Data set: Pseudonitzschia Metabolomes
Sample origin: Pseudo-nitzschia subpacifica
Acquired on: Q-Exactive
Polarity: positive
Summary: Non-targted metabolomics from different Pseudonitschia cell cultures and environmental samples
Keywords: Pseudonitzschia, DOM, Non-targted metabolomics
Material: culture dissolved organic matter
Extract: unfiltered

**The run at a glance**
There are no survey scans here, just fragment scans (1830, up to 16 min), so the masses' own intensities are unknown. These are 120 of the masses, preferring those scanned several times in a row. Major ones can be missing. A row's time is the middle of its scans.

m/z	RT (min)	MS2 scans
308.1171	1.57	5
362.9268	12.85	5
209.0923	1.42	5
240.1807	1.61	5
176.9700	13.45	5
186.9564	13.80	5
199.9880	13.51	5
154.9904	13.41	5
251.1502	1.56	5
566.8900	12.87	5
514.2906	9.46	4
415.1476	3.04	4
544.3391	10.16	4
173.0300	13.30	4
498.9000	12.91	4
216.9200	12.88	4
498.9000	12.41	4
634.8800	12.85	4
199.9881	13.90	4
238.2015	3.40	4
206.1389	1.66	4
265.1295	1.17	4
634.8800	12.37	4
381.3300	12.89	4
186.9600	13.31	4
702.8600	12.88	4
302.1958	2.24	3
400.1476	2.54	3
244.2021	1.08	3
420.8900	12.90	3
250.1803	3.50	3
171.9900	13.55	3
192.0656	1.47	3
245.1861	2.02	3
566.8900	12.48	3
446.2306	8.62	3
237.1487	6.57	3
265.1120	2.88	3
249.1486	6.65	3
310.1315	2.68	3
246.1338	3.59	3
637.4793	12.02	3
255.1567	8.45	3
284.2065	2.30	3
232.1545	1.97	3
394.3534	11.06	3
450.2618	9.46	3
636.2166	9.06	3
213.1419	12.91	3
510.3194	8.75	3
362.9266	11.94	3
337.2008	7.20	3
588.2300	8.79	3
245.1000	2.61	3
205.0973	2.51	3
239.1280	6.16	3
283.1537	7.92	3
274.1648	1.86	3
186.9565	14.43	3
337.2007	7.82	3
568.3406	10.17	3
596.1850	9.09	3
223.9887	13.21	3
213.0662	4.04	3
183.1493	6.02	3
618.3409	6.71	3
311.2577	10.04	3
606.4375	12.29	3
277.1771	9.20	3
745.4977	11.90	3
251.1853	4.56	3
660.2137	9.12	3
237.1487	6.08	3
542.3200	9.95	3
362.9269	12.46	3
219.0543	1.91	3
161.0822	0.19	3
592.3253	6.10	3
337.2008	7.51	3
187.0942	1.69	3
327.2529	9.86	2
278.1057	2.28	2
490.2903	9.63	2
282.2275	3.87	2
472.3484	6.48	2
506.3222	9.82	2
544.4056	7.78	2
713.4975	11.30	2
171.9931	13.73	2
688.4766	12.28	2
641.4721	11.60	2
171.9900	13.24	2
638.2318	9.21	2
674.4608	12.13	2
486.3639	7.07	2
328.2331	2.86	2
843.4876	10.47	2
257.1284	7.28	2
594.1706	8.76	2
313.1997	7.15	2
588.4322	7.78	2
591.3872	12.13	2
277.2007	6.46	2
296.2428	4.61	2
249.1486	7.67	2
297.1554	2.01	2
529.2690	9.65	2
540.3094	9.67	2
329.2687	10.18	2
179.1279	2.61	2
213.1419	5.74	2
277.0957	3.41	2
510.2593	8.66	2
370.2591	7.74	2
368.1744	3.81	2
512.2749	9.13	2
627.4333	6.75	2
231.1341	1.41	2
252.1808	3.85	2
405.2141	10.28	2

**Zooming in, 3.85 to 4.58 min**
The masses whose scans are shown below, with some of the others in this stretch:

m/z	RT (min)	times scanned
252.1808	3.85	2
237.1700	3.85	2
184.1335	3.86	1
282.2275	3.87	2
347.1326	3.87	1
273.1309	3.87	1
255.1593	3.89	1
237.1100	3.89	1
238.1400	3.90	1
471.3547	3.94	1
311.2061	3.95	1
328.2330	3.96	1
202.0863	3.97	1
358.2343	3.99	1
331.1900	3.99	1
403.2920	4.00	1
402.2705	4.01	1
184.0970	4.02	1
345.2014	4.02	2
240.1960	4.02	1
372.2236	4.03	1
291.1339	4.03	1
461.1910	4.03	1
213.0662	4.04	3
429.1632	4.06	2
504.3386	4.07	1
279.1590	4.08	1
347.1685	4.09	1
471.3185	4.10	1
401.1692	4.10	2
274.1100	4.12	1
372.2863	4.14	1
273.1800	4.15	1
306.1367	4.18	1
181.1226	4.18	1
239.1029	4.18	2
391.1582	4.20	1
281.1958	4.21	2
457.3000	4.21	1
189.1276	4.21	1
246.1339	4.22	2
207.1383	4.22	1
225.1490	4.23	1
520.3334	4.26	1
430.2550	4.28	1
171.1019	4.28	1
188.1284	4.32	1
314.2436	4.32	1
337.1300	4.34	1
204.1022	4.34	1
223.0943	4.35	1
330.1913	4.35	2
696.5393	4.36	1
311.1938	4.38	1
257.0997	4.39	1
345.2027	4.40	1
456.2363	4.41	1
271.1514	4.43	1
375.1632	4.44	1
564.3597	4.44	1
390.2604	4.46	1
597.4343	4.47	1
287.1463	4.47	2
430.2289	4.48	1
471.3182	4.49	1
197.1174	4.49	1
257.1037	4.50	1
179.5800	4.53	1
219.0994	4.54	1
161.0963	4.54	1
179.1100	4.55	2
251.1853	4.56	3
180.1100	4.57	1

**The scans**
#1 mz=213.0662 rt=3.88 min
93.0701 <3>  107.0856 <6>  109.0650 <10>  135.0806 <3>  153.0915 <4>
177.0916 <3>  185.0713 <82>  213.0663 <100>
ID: Likely formula C12H8N2O2 ([M+H]+, ion C12H9N2O2+).
Peaks: m/z 213.0663 C12H9N2O2+ (precursor); m/z 185.0713 C11H9N2O+ (loss of CO)
Ranked candidates for C12H8N2O2 [M+H]+: 9H-pyrido[3,4-b]indole-3-carboxylic acid, O=C(O)c1cc2c(cn1)[nH]c1ccccc12 (22%); not listed (78%)

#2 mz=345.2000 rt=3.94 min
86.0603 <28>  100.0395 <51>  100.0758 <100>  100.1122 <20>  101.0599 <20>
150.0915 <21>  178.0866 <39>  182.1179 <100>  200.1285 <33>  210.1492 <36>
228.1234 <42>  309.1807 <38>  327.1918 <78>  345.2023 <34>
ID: By mass alone: 150.0915 C9H12NO+, 101.0599 C5H9O2+, 100.1122 C6H14N+, 100.0758 C5H10NO+, 100.0395 C4H6NO2+, 86.0603 C4H8NO+. Formula: undetermined. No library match.

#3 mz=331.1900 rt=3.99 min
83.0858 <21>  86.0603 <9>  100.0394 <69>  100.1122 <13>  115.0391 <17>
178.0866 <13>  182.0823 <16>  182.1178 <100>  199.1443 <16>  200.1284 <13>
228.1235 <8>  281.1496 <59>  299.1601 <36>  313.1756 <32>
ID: By mass alone: 115.0391 C5H7O3+, 100.1122 C6H14N+, 100.0394 C4H6NO2+, 86.0603 C4H8NO+, 83.0858 C6H11+. Formula: undetermined. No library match.

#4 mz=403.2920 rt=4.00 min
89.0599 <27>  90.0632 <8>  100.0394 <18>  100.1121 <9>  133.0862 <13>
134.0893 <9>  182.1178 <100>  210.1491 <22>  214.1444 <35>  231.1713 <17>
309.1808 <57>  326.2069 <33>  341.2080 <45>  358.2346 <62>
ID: Precursor loses C2H7N to 358.2346. By mass alone: 133.0862 C6H13O3+, 100.1121 C6H14N+, 100.0394 C4H6NO2+, 89.0599 C4H9O2+. Formula candidates: C19H39N4O5+, score 0.22. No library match.

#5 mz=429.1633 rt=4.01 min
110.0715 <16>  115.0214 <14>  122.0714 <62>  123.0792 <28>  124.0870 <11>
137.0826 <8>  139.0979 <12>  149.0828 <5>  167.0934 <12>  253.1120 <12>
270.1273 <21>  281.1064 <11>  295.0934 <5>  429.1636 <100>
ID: By mass alone: 167.0934 C7H11N4O+, 149.0828 C7H9N4+, 139.0979 C6H11N4+, 137.0826 C6H9N4+, 124.0870 C6H10N3+, 122.0714 C6H8N3+, 110.0715 C5H8N3+. Formula candidates: C18H29N4O4S2+, score 0.10. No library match.

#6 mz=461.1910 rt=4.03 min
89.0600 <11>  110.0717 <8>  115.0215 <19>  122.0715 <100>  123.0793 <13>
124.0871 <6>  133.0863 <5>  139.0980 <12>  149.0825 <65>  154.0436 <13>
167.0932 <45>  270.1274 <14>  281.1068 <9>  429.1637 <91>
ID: By mass alone: 167.0932 C7H11N4O+, 149.0825 C7H9N4+, 139.0980 C6H11N4+, 133.0863 C6H13O3+, 124.0871 C6H10N3+, 122.0715 C6H8N3+, 110.0717 C5H8N3+, 89.0600 C4H9O2+. Formula: undetermined. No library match.

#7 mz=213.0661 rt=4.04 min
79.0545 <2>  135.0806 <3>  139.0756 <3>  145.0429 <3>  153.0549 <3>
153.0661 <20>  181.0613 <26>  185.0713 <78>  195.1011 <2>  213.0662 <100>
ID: Likely formula C12H8N2O2 ([M+H]+, ion C12H9N2O2+).
Peaks: m/z 213.0662 C12H9N2O2+ (precursor); m/z 185.0713 C11H9N2O+ (loss of CO)
Ranked candidates for C12H8N2O2 [M+H]+: 2-Amino-3H-phenoxazin-3-one, Nc1cc2nc3ccccc3oc-2cc1=O (10%); not listed (90%)

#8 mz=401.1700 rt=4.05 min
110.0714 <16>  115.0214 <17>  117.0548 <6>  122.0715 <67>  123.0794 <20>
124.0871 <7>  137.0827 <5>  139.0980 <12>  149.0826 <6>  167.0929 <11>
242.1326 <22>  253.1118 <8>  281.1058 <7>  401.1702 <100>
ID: By mass alone: 167.0929 C7H11N4O+, 149.0826 C7H9N4+, 139.0980 C6H11N4+, 137.0827 C6H9N4+, 124.0871 C6H10N3+, 122.0715 C6H8N3+, 117.0548 C5H9O3+, 110.0714 C5H8N3+. Formula: undetermined. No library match.

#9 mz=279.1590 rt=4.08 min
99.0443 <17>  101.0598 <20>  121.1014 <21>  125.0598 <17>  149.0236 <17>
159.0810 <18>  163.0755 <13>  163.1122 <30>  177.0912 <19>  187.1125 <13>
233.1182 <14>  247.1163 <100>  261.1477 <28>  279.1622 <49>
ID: Likely formula C16H22O4 ([M+H]+, ion C16H23O4+).
Peaks: m/z 279.1622 C16H23O4+ (precursor); m/z 233.1182 C14H17O3+ (loss of C2H6O); m/z 187.1125 C13H15O+ (loss of C3H8O3); m/z 177.0912 C11H13O2+; m/z 163.1122 C11H15O+; m/z 163.0755 C10H11O2+; m/z 159.0810 C11H11O+; m/z 149.0236 C8H5O3+; m/z 125.0598 C7H9O2+; m/z 121.1014 C9H13+; m/z 101.0598 C5H9O2+; m/z 99.0443 C5H7O2+

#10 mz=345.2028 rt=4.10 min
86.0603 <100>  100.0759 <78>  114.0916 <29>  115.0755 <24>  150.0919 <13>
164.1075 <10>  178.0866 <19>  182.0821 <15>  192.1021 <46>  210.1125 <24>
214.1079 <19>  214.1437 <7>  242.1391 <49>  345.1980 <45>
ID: Likely formula C16H28N2O6 ([M+H]+, ion C16H29N2O6+).
Peaks: m/z 242.1391 C12H20NO4+; m/z 214.1437 C11H20NO3+; m/z 214.1079 C10H16NO4+; m/z 210.1125 C11H16NO3+; m/z 182.0821 C9H12NO3+; m/z 178.0866 C10H12NO2+; m/z 164.1075 C10H14NO+; m/z 150.0919 C9H12NO+; m/z 115.0755 C6H11O2+; m/z 114.0916 C6H12NO+; m/z 100.0759 C5H10NO+; m/z 86.0603 C4H8NO+
Ranked candidates for C16H28N2O6 [M+H]+: O=C(O)CCCNC(=O)CCCCCCC(=O)NCCCC(=O)O (15%); O=C(O)CCCCCNC(=O)CCCCC(=O)NCCCC(=O)O (in silico) (14%); not listed (71%)

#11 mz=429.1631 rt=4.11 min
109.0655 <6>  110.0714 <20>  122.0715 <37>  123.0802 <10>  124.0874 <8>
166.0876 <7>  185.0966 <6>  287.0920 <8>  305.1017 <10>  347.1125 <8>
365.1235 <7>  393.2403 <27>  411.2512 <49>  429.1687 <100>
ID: By mass alone: 124.0874 C6H10N3+, 123.0802 C8H11O+, 122.0715 C6H8N3+, 110.0714 C5H8N3+, 109.0655 C7H9O+. Formula: undetermined. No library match.

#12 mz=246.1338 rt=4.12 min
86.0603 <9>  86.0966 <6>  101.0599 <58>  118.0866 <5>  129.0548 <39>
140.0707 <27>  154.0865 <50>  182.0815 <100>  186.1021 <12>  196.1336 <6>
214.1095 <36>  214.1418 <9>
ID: Likely formula C11H19NO5 ([M+H]+, ion C11H20NO5+).
Peaks: m/z 182.0815 C9H12NO3+; m/z 154.0865 C8H12NO2+ (loss of C3H8O3); m/z 140.0707 C7H10NO2+; m/z 129.0548 C6H9O3+; m/z 118.0866 C5H12NO2+; m/z 101.0599 C5H9O2+; m/z 86.0966 C5H12N+; m/z 86.0603 C4H8NO+

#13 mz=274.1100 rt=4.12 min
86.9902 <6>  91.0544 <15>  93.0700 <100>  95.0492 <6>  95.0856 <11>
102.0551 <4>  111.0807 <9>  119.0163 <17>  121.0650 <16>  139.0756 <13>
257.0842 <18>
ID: Precursor loses NH3 to 257.0842. By mass alone: 139.0756 C8H11O2+, 121.0650 C8H9O+, 111.0807 C7H11O+, 95.0856 C7H11+, 95.0492 C6H7O+, 93.0700 C7H9+, 91.0544 C7H7+. Formula candidates: C15H17ClN3+, score 0.38. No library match.

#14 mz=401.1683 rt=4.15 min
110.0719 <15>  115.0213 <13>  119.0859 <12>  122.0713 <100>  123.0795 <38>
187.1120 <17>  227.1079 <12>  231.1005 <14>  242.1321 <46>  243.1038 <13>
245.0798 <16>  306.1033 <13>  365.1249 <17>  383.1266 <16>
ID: By mass alone: 122.0713 C6H8N3+, 119.0859 C9H11+. Formula: undetermined. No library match.

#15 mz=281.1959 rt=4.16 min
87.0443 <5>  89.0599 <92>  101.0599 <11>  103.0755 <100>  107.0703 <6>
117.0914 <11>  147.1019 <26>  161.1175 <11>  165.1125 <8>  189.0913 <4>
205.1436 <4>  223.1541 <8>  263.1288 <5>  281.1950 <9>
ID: Likely formula C13H28O6 ([M+H]+, ion C13H29O6+). Class: Organooxygen compounds.
Peaks: m/z 281.1950 C13H29O6+ (precursor); m/z 223.1541 C10H23O5+ (loss of C3H6O); m/z 205.1436 C10H21O4+ (loss of C3H8O2); m/z 165.1125 C7H17O4+; m/z 161.1175 C8H17O3+; m/z 147.1019 C7H15O3+; m/z 117.0914 C6H13O2+; m/z 107.0703 C4H11O3+; m/z 103.0755 C5H11O2+; m/z 101.0599 C5H9O2+; m/z 89.0599 C4H9O2+; m/z 87.0443 C4H7O2+

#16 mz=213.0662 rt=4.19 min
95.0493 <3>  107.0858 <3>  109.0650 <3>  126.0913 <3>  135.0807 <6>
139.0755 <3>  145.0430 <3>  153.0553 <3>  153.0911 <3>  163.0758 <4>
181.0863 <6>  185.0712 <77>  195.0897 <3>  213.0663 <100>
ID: Likely formula C12H8N2O2 ([M+H]+, ion C12H9N2O2+).
Peaks: m/z 213.0663 C12H9N2O2+ (precursor); m/z 185.0712 C11H9N2O+ (loss of CO)
Ranked candidates for C12H8N2O2 [M+H]+: 2-Amino-3H-phenoxazin-3-one, Nc1cc2nc3ccccc3oc-2cc1=O (12%); 9H-pyrido[3,4-b]indole-3-carboxylic acid, O=C(O)c1cc2c(cn1)[nH]c1ccccc12 (5%); 9H-beta-carboline-3-carboxylic acid, O=C(O)c1cc2c3ccccc3nc-2c[nH]1 (4%); not listed (79%)

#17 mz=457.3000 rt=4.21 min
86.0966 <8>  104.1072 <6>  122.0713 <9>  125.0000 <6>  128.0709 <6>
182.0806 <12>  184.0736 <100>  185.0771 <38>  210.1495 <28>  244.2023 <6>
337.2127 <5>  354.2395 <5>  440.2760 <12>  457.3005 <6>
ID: By mass alone: 128.0709 C6H10NO2+, 122.0713 C6H8N3+, 104.1072 C5H14NO+, 86.0966 C5H12N+. Formula: undetermined. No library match.

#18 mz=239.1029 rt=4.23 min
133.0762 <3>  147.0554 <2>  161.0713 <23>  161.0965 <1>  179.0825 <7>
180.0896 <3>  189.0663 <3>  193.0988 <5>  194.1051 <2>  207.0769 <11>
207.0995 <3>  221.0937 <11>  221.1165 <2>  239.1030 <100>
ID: Likely formula C11H14N2O4 ([M+H]+, ion C11H15N2O4+).
Peaks: m/z 239.1030 C11H15N2O4+ (precursor); m/z 207.0769 C10H11N2O3+ (loss of CH4O); m/z 194.1051 C10H14N2O2+•; m/z 189.0663 C10H9N2O2+; m/z 180.0896 C9H12N2O2+•; m/z 179.0825 C9H11N2O2+ (loss of C2H4O2); m/z 161.0713 C9H9N2O+ (loss of C2H6O3); m/z 147.0554 C8H7N2O+ (loss of C3H8O3); m/z 133.0762 C8H9N2+
Ranked candidates for C11H14N2O4 [M+H]+: 3-[5-(3-methoxy-3-oxopropyl)pyrazin-2-yl]propanoic acid, COC(=O)CCc1cnc(CCC(=O)O)cn1 (17%); not listed (83%)

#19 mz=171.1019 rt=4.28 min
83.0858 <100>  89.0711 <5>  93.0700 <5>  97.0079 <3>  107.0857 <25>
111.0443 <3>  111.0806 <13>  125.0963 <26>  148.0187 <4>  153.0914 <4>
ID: The ion is C9H15O3+. Class: Lactones.
Peaks: m/z 125.0963 C8H13O+ (loss of CH2O2); m/z 111.0806 C7H11O+ (loss of C2H4O2); m/z 107.0857 C8H11+ (loss of CH2O2 + H2O); m/z 93.0700 C7H9+ (loss of C2H6O3); m/z 83.0858 C6H11+ (loss of C3H4O3)

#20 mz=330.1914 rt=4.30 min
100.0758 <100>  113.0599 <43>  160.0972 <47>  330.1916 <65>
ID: Tentative composition C16H28NO6+.
Peaks: m/z 330.1916 C16H28NO6+ (precursor); m/z 160.0972 C7H14NO3+; m/z 113.0599 C6H9O2+; m/z 100.0758 C5H10NO+

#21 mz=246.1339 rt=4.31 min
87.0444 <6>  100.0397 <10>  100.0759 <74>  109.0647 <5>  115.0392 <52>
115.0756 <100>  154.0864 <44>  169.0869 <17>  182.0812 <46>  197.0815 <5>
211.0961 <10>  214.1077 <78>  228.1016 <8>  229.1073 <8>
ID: Likely formula C11H19NO5 ([M+H]+, ion C11H20NO5+).
Peaks: m/z 229.1073 C11H17O5+ (loss of NH3); m/z 214.1077 C10H16NO4+ (loss of CH4O); m/z 211.0961 C11H15O4+ (loss of H2O + NH3); m/z 197.0815 C10H13O4+; m/z 182.0812 C9H12NO3+; m/z 169.0869 C9H13O3+ (loss of C2H7NO2); m/z 154.0864 C8H12NO2+ (loss of C3H8O3); m/z 115.0756 C6H11O2+; m/z 115.0392 C5H7O3+; m/z 109.0647 C7H9O+; m/z 100.0759 C5H10NO+; m/z 100.0397 C4H6NO2+; m/z 87.0444 C4H7O2+

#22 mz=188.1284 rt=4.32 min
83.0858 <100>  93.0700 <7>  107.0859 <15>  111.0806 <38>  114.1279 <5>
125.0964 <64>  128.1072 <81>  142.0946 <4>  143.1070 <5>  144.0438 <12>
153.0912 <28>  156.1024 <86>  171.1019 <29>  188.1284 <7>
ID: The ion is C9H18NO3+.
Peaks: m/z 188.1284 C9H18NO3+ (precursor); m/z 171.1019 C9H15O3+ (loss of NH3); m/z 156.1024 C8H14NO2+ (loss of CH4O); m/z 153.0912 C9H13O2+ (loss of H2O + NH3); m/z 143.1070 C8H15O2+ (loss of CH3NO); m/z 128.1072 C7H14NO+ (loss of C2H4O2); m/z 125.0964 C8H13O+ (loss of CH5NO2); m/z 114.1279 C7H16N+ (loss of C2H2O3); m/z 111.0806 C7H11O+ (loss of C2H7NO2); m/z 107.0859 C8H11+; m/z 93.0700 C7H9+; m/z 83.0858 C6H11+

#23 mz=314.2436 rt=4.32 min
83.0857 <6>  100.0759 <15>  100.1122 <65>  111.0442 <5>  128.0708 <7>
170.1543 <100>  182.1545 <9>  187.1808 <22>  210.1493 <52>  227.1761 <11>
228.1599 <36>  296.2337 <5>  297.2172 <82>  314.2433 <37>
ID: Likely formula C16H31N3O3 ([M+H]+, ion C16H32N3O3+). Class: Fatty Acyls.
Peaks: m/z 314.2433 C16H32N3O3+ (precursor); m/z 297.2172 C16H29N2O3+ (loss of NH3); m/z 296.2337 C16H30N3O2+ (loss of H2O); m/z 228.1599 C12H22NO3+ (loss of C4H10N2); m/z 227.1761 C12H23N2O2+ (loss of C4H9NO); m/z 210.1493 C12H20NO2+; m/z 187.1808 C10H23N2O+; m/z 182.1545 C11H20NO+; m/z 170.1543 C10H20NO+; m/z 128.0708 C6H10NO2+; m/z 111.0442 C6H7O2+; m/z 100.1122 C6H14N+; m/z 100.0759 C5H10NO+; m/z 83.0857 C6H11+

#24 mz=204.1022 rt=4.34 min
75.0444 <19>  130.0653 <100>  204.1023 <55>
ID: The ion is C12H14NO2+.
Peaks: m/z 204.1023 C12H14NO2+ (precursor); m/z 130.0653 C9H8N+ (loss of C3H6O2); m/z 75.0444 C3H7O2+

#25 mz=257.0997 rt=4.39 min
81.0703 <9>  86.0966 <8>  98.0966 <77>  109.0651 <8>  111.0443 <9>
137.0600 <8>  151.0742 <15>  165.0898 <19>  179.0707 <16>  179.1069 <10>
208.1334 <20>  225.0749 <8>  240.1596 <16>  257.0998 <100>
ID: By mass alone: 98.0966 C6H12N+, 86.0966 C5H12N+, 81.0703 C6H9+. Formula: undetermined. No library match.

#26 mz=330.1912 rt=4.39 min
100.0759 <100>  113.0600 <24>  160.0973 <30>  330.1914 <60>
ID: Tentative composition C16H28NO6+.
Peaks: m/z 330.1914 C16H28NO6+ (precursor); m/z 160.0973 C7H14NO3+; m/z 113.0600 C6H9O2+; m/z 100.0759 C5H10NO+

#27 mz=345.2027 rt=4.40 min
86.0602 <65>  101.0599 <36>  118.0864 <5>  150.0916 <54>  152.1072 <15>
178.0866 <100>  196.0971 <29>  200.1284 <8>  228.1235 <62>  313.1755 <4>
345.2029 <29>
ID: The ion is C16H29N2O6+. Class: Carboxylic acids and derivatives.
Peaks: m/z 345.2029 C16H29N2O6+ (precursor); m/z 228.1235 C11H18NO4+; m/z 200.1284 C10H18NO3+; m/z 196.0971 C10H14NO3+; m/z 178.0866 C10H12NO2+; m/z 152.1072 C9H14NO+; m/z 150.0916 C9H12NO+; m/z 118.0864 C5H12NO2+; m/z 101.0599 C5H9O2+; m/z 86.0602 C4H8NO+

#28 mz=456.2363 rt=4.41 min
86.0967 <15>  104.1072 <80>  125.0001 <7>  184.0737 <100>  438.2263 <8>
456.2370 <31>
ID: A weak lead: LPC 11:1;O2, C19H38NO9P, [M+H]+.
Peaks: m/z 456.2370 C19H39NO9P+ (precursor); m/z 438.2263 C19H37NO8P+ (loss of H2O); m/z 184.0737 C5H15NO4P+; m/z 125.0001 C2H6O4P+; m/z 104.1072 C5H14NO+; m/z 86.0967 C5H12N+

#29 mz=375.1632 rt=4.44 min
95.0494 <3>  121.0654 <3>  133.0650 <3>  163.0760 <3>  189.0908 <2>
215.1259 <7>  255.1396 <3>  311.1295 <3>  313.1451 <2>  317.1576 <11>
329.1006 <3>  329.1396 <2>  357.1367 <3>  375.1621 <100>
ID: Tentative composition C15H28NaO9+. A better scan would help confirm this.
Peaks: m/z 375.1621 C15H28NaO9+ (precursor); m/z 317.1576 C13H26NaO7+ (loss of C2H2O2); m/z 215.1259 C9H20NaO4+; m/z 189.0908 C12H13O2+; m/z 163.0760 C10H11O2+; m/z 133.0650 C9H9O+; m/z 121.0654 C8H9O+; m/z 95.0494 C6H7O+
Ranked candidates for C15H28O9 [M+Na]+: COC1C(COC(C)C)OC(OCC(=O)O)C(OCCO)C1OC (32%); not listed (68%)

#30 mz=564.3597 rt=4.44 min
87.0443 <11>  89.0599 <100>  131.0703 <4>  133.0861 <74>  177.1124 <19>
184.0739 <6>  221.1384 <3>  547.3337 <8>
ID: Putatively dodecaethylene glycol (C24H50O13, [M+NH4]+): OCCOCCOCCOCCOCCOCCOCCOCCOCCOCCOCCOCCO.
Peaks: m/z 547.3337 C24H51O13+ (loss of NH3); m/z 221.1384 C10H21O5+ (*CCOCCOCCOCCOCCO); m/z 177.1124 C8H17O4+ (*CCOCCOCCOCCO); m/z 133.0861 C6H13O3+ (*CCOCCOCCO); m/z 131.0703 C6H11O3+; m/z 89.0599 C4H9O2+ (*CCOCCO); m/z 87.0443 C4H7O2+

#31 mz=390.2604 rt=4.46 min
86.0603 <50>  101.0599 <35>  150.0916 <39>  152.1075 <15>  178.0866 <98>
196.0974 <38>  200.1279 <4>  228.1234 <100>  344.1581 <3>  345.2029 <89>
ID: Tentative composition C18H36N3O6+. Another ion of the same compound would help confirm this.
Peaks: m/z 345.2029 C16H29N2O6+ (loss of C2H7N); m/z 228.1234 C11H18NO4+; m/z 196.0974 C10H14NO3+; m/z 178.0866 C10H12NO2+; m/z 152.1075 C9H14NO+; m/z 150.0916 C9H12NO+; m/z 101.0599 C5H9O2+; m/z 86.0603 C4H8NO+

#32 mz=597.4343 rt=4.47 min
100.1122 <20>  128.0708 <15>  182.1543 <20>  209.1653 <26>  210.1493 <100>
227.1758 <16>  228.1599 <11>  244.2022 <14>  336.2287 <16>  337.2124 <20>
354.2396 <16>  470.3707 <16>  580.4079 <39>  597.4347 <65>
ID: Likely formula C30H56N6O6 ([M+H]+, ion C30H57N6O6+). Class: Fatty Acyls.
Peaks: m/z 597.4347 C30H57N6O6+ (precursor); m/z 580.4079 C30H54N5O6+ (loss of NH3); m/z 470.3707 C24H48N5O4+; m/z 354.2396 C18H32N3O4+; m/z 337.2124 C18H29N2O4+; m/z 336.2287 C18H30N3O3+; m/z 244.2022 C12H26N3O2+; m/z 228.1599 C12H22NO3+; m/z 227.1758 C12H23N2O2+; m/z 210.1493 C12H20NO2+; m/z 209.1653 C12H21N2O+; m/z 182.1543 C11H20NO+; m/z 128.0708 C6H10NO2+; m/z 100.1122 C6H14N+
Ranked candidates for C30H56N6O6 [M+H]+: NC(=O)CCCCC(=O)NCCCCCCNC(=O)CCCCC(=O)NCCCCCCNC(=O)CCCCC(N)=O (in silico) (14%); not listed (86%)

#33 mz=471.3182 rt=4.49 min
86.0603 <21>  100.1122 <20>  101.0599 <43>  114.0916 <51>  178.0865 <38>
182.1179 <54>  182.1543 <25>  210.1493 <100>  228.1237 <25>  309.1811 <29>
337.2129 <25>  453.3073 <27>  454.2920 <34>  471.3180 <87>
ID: Likely formula C23H42N4O6 ([M+H]+, ion C23H43N4O6+).
Peaks: m/z 471.3180 C23H43N4O6+ (precursor); m/z 454.2920 C23H40N3O6+ (loss of NH3); m/z 453.3073 C23H41N4O5+ (loss of H2O); m/z 337.2129 C18H29N2O4+; m/z 309.1811 C16H25N2O4+; m/z 228.1237 C11H18NO4+; m/z 210.1493 C12H20NO2+; m/z 182.1543 C11H20NO+; m/z 182.1179 C10H16NO2+; m/z 178.0865 C10H12NO2+; m/z 114.0916 C6H12NO+; m/z 101.0599 C5H9O2+; m/z 100.1122 C6H14N+; m/z 86.0603 C4H8NO+

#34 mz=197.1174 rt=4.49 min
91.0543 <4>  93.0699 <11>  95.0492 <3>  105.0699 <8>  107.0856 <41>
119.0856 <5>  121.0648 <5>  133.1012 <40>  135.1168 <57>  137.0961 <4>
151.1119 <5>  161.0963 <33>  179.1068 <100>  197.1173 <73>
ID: Neutral formula C11H16O3 ([M+H]+); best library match Loliolide, SMILES CC1(C)CC(O)CC2(C)OC(=O)C=C12.
Peaks: m/z 197.1173 C11H17O3+ (precursor); m/z 179.1068 C11H15O2+ (loss of H2O); m/z 161.0963 C11H13O+ (loss of 2 H2O); m/z 151.1119 C10H15O+ (loss of CH2O2); m/z 137.0961 C9H13O+ (loss of C2H4O2); m/z 135.1168 C10H15+ (loss of CH2O3); m/z 133.1012 C10H13+ (loss of CH2O2 + H2O); m/z 121.0648 C8H9O+ (loss of C3H8O2); m/z 119.0856 C9H11+ (loss of C2H6O3); m/z 107.0856 C8H11+ (loss of C3H6O3); m/z 105.0699 C8H9+ (loss of C3H8O3); m/z 95.0492 C6H7O+; m/z 93.0699 C7H9+; m/z 91.0543 C7H7+

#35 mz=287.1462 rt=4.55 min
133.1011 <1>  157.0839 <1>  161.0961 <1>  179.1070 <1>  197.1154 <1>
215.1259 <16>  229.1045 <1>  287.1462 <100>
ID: Tentative composition C12H24NaO6+.
Peaks: m/z 287.1462 C12H24NaO6+ (precursor); m/z 229.1045 C9H18NaO5+ (loss of C3H6O); m/z 215.1259 C9H20NaO4+ (loss of C3H4O2); m/z 197.1154 C9H18NaO3+ (loss of C3H6O3); m/z 161.0961 C11H13O+; m/z 133.1011 C10H13+

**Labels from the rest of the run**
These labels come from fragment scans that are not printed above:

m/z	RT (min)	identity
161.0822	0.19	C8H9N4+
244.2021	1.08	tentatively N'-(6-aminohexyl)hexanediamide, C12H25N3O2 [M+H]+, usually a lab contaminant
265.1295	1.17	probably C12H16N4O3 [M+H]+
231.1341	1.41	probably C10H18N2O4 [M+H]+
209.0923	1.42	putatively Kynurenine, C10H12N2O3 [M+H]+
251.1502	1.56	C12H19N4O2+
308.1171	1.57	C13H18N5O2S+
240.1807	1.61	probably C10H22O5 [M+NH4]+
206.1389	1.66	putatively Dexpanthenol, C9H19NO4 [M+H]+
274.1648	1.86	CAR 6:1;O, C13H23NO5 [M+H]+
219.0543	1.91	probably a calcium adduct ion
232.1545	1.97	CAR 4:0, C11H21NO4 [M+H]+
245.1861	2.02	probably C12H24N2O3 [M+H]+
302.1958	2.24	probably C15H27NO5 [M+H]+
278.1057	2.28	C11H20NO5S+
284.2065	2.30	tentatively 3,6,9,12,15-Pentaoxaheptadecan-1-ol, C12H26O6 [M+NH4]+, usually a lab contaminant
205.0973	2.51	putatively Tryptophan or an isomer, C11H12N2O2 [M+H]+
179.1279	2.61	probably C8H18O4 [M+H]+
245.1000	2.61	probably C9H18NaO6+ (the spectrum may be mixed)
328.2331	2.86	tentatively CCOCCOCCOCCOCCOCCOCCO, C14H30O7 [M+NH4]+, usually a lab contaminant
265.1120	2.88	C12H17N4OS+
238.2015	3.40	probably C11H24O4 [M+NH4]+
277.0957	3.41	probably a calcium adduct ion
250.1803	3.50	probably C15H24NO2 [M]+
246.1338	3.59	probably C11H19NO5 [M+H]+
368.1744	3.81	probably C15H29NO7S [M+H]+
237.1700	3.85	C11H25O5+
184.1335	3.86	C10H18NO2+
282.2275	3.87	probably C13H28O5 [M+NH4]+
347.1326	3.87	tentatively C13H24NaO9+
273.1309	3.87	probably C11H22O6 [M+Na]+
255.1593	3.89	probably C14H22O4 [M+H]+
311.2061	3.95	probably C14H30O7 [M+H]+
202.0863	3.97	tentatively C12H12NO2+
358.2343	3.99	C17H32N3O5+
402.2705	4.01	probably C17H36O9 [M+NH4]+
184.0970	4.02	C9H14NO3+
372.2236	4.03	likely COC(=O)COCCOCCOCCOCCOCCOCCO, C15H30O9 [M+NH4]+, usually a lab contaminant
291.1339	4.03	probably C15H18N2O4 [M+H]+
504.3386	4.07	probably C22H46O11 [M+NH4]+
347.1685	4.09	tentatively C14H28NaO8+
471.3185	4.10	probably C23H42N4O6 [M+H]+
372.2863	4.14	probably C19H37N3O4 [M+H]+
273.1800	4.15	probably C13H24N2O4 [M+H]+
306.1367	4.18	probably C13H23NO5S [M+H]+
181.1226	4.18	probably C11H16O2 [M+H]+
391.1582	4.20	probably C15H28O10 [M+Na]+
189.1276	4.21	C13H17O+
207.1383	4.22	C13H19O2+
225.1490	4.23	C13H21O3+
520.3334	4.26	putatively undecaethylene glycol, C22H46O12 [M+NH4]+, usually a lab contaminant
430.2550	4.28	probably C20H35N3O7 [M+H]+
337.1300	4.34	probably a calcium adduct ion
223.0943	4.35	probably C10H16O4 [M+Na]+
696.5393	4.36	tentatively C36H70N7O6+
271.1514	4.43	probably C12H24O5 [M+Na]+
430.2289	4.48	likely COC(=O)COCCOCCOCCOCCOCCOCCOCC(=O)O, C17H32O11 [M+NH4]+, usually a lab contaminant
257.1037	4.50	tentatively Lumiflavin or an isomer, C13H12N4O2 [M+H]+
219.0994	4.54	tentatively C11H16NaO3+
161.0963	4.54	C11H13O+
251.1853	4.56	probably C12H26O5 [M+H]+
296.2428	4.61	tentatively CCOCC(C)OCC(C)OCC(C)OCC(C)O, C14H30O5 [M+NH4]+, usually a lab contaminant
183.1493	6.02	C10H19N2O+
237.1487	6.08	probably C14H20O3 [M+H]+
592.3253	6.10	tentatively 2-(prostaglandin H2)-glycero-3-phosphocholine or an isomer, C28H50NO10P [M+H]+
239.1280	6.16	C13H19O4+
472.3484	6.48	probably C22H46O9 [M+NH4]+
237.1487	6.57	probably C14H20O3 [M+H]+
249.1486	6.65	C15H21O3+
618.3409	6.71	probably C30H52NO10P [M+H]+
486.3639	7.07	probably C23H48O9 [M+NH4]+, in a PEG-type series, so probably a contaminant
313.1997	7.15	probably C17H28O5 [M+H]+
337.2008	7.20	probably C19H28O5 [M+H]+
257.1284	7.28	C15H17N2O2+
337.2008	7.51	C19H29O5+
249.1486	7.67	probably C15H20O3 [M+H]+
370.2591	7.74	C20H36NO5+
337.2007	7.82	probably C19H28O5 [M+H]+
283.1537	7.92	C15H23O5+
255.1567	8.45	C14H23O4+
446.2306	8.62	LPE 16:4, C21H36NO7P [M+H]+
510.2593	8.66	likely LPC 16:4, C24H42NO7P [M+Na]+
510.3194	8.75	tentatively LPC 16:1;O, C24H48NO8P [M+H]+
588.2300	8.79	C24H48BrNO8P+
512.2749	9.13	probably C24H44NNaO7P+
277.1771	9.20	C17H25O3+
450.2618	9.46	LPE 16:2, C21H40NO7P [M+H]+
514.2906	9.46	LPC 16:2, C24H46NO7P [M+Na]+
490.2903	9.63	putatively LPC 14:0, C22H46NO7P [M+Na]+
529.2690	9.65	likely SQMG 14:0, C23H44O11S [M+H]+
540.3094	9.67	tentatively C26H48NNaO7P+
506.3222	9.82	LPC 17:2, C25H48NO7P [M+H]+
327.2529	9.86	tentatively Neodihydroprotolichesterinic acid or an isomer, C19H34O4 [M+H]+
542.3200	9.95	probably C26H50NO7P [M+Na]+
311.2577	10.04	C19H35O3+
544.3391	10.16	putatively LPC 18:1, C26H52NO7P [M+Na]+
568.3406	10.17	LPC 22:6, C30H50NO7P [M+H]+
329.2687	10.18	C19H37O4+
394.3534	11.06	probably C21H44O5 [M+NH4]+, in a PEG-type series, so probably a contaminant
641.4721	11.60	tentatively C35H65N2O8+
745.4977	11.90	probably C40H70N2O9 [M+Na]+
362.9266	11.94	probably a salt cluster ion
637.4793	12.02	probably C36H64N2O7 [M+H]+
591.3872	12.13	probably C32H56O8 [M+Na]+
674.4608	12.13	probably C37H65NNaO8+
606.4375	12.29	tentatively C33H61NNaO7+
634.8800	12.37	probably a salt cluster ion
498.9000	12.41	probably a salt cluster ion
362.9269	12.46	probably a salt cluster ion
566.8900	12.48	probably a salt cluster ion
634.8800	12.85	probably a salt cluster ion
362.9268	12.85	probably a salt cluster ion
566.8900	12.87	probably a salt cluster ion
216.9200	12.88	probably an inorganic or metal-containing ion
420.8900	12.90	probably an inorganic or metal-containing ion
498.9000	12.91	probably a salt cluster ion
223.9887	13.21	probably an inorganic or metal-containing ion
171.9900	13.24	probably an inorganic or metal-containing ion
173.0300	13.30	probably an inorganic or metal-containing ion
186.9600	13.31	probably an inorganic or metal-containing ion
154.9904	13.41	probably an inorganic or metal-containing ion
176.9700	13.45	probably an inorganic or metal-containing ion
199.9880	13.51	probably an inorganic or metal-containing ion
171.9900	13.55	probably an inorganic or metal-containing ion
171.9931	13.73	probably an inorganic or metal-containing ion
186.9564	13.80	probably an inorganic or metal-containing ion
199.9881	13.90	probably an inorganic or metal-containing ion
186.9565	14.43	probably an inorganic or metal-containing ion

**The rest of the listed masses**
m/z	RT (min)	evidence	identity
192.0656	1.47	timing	probably [M+H-NH3]+ of the molecule that gives 209.0923 (putatively Kynurenine)
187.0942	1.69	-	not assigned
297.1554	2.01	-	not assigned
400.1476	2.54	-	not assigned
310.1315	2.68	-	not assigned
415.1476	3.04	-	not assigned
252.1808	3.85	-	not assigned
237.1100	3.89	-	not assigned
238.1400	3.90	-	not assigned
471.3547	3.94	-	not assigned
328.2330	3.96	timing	probably [M+NH4]+ of the molecule that gives 311.2061 (C14H30O7)
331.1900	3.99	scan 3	not assigned
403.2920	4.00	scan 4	not assigned
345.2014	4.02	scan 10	probably C16H28N2O6 [M+H]+
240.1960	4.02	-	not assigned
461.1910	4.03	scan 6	not assigned
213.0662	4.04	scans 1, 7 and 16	probably C12H8N2O2 [M+H]+
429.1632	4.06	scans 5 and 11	not assigned
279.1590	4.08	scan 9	probably C16H22O4 [M+H]+
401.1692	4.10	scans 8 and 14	not assigned
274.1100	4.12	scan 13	not assigned
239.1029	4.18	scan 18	probably C11H14N2O4 [M+H]+
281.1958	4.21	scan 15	probably C13H28O6 [M+H]+
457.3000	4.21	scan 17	not assigned
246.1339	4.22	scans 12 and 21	probably C11H19NO5 [M+H]+
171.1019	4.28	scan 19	C9H15O3+
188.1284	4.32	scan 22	C9H18NO3+
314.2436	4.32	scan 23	probably C16H31N3O3 [M+H]+
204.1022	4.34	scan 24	C12H14NO2+
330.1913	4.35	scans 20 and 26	tentatively C16H28NO6+
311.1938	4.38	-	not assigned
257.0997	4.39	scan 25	not assigned
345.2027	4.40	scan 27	C16H29N2O6+
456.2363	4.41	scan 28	tentatively LPC 11:1;O2, C19H38NO9P [M+H]+
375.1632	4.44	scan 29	tentatively C15H28NaO9+
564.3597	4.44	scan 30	putatively dodecaethylene glycol, C24H50O13 [M+NH4]+, usually a lab contaminant
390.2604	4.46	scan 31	tentatively C18H36N3O6+
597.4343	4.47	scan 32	probably C30H56N6O6 [M+H]+
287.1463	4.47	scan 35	tentatively C12H24NaO6+
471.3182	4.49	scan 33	probably C23H42N4O6 [M+H]+
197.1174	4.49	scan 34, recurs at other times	putatively Loliolide, C11H16O3 [M+H]+ (perhaps background, or a peak's tail)
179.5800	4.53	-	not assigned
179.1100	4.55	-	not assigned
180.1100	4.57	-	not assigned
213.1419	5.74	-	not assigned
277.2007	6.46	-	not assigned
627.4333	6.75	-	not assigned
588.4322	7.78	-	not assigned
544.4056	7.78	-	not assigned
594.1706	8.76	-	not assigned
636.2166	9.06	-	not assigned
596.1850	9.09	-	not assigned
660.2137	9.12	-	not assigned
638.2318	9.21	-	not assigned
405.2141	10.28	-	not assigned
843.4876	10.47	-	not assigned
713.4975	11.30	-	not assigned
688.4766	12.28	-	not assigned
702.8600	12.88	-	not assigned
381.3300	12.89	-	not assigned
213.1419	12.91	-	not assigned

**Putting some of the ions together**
- At 1.42 min, 2 masses probably come from one molecule, putatively Kynurenine (C10H12N2O3): 209.0923 [M+H]+ and 192.0656 [M+H-NH3]+.
- At 3.95 min, 2 masses probably come from one molecule, C14H30O7: 311.2061 [M+H]+ and 328.2330 [M+NH4]+.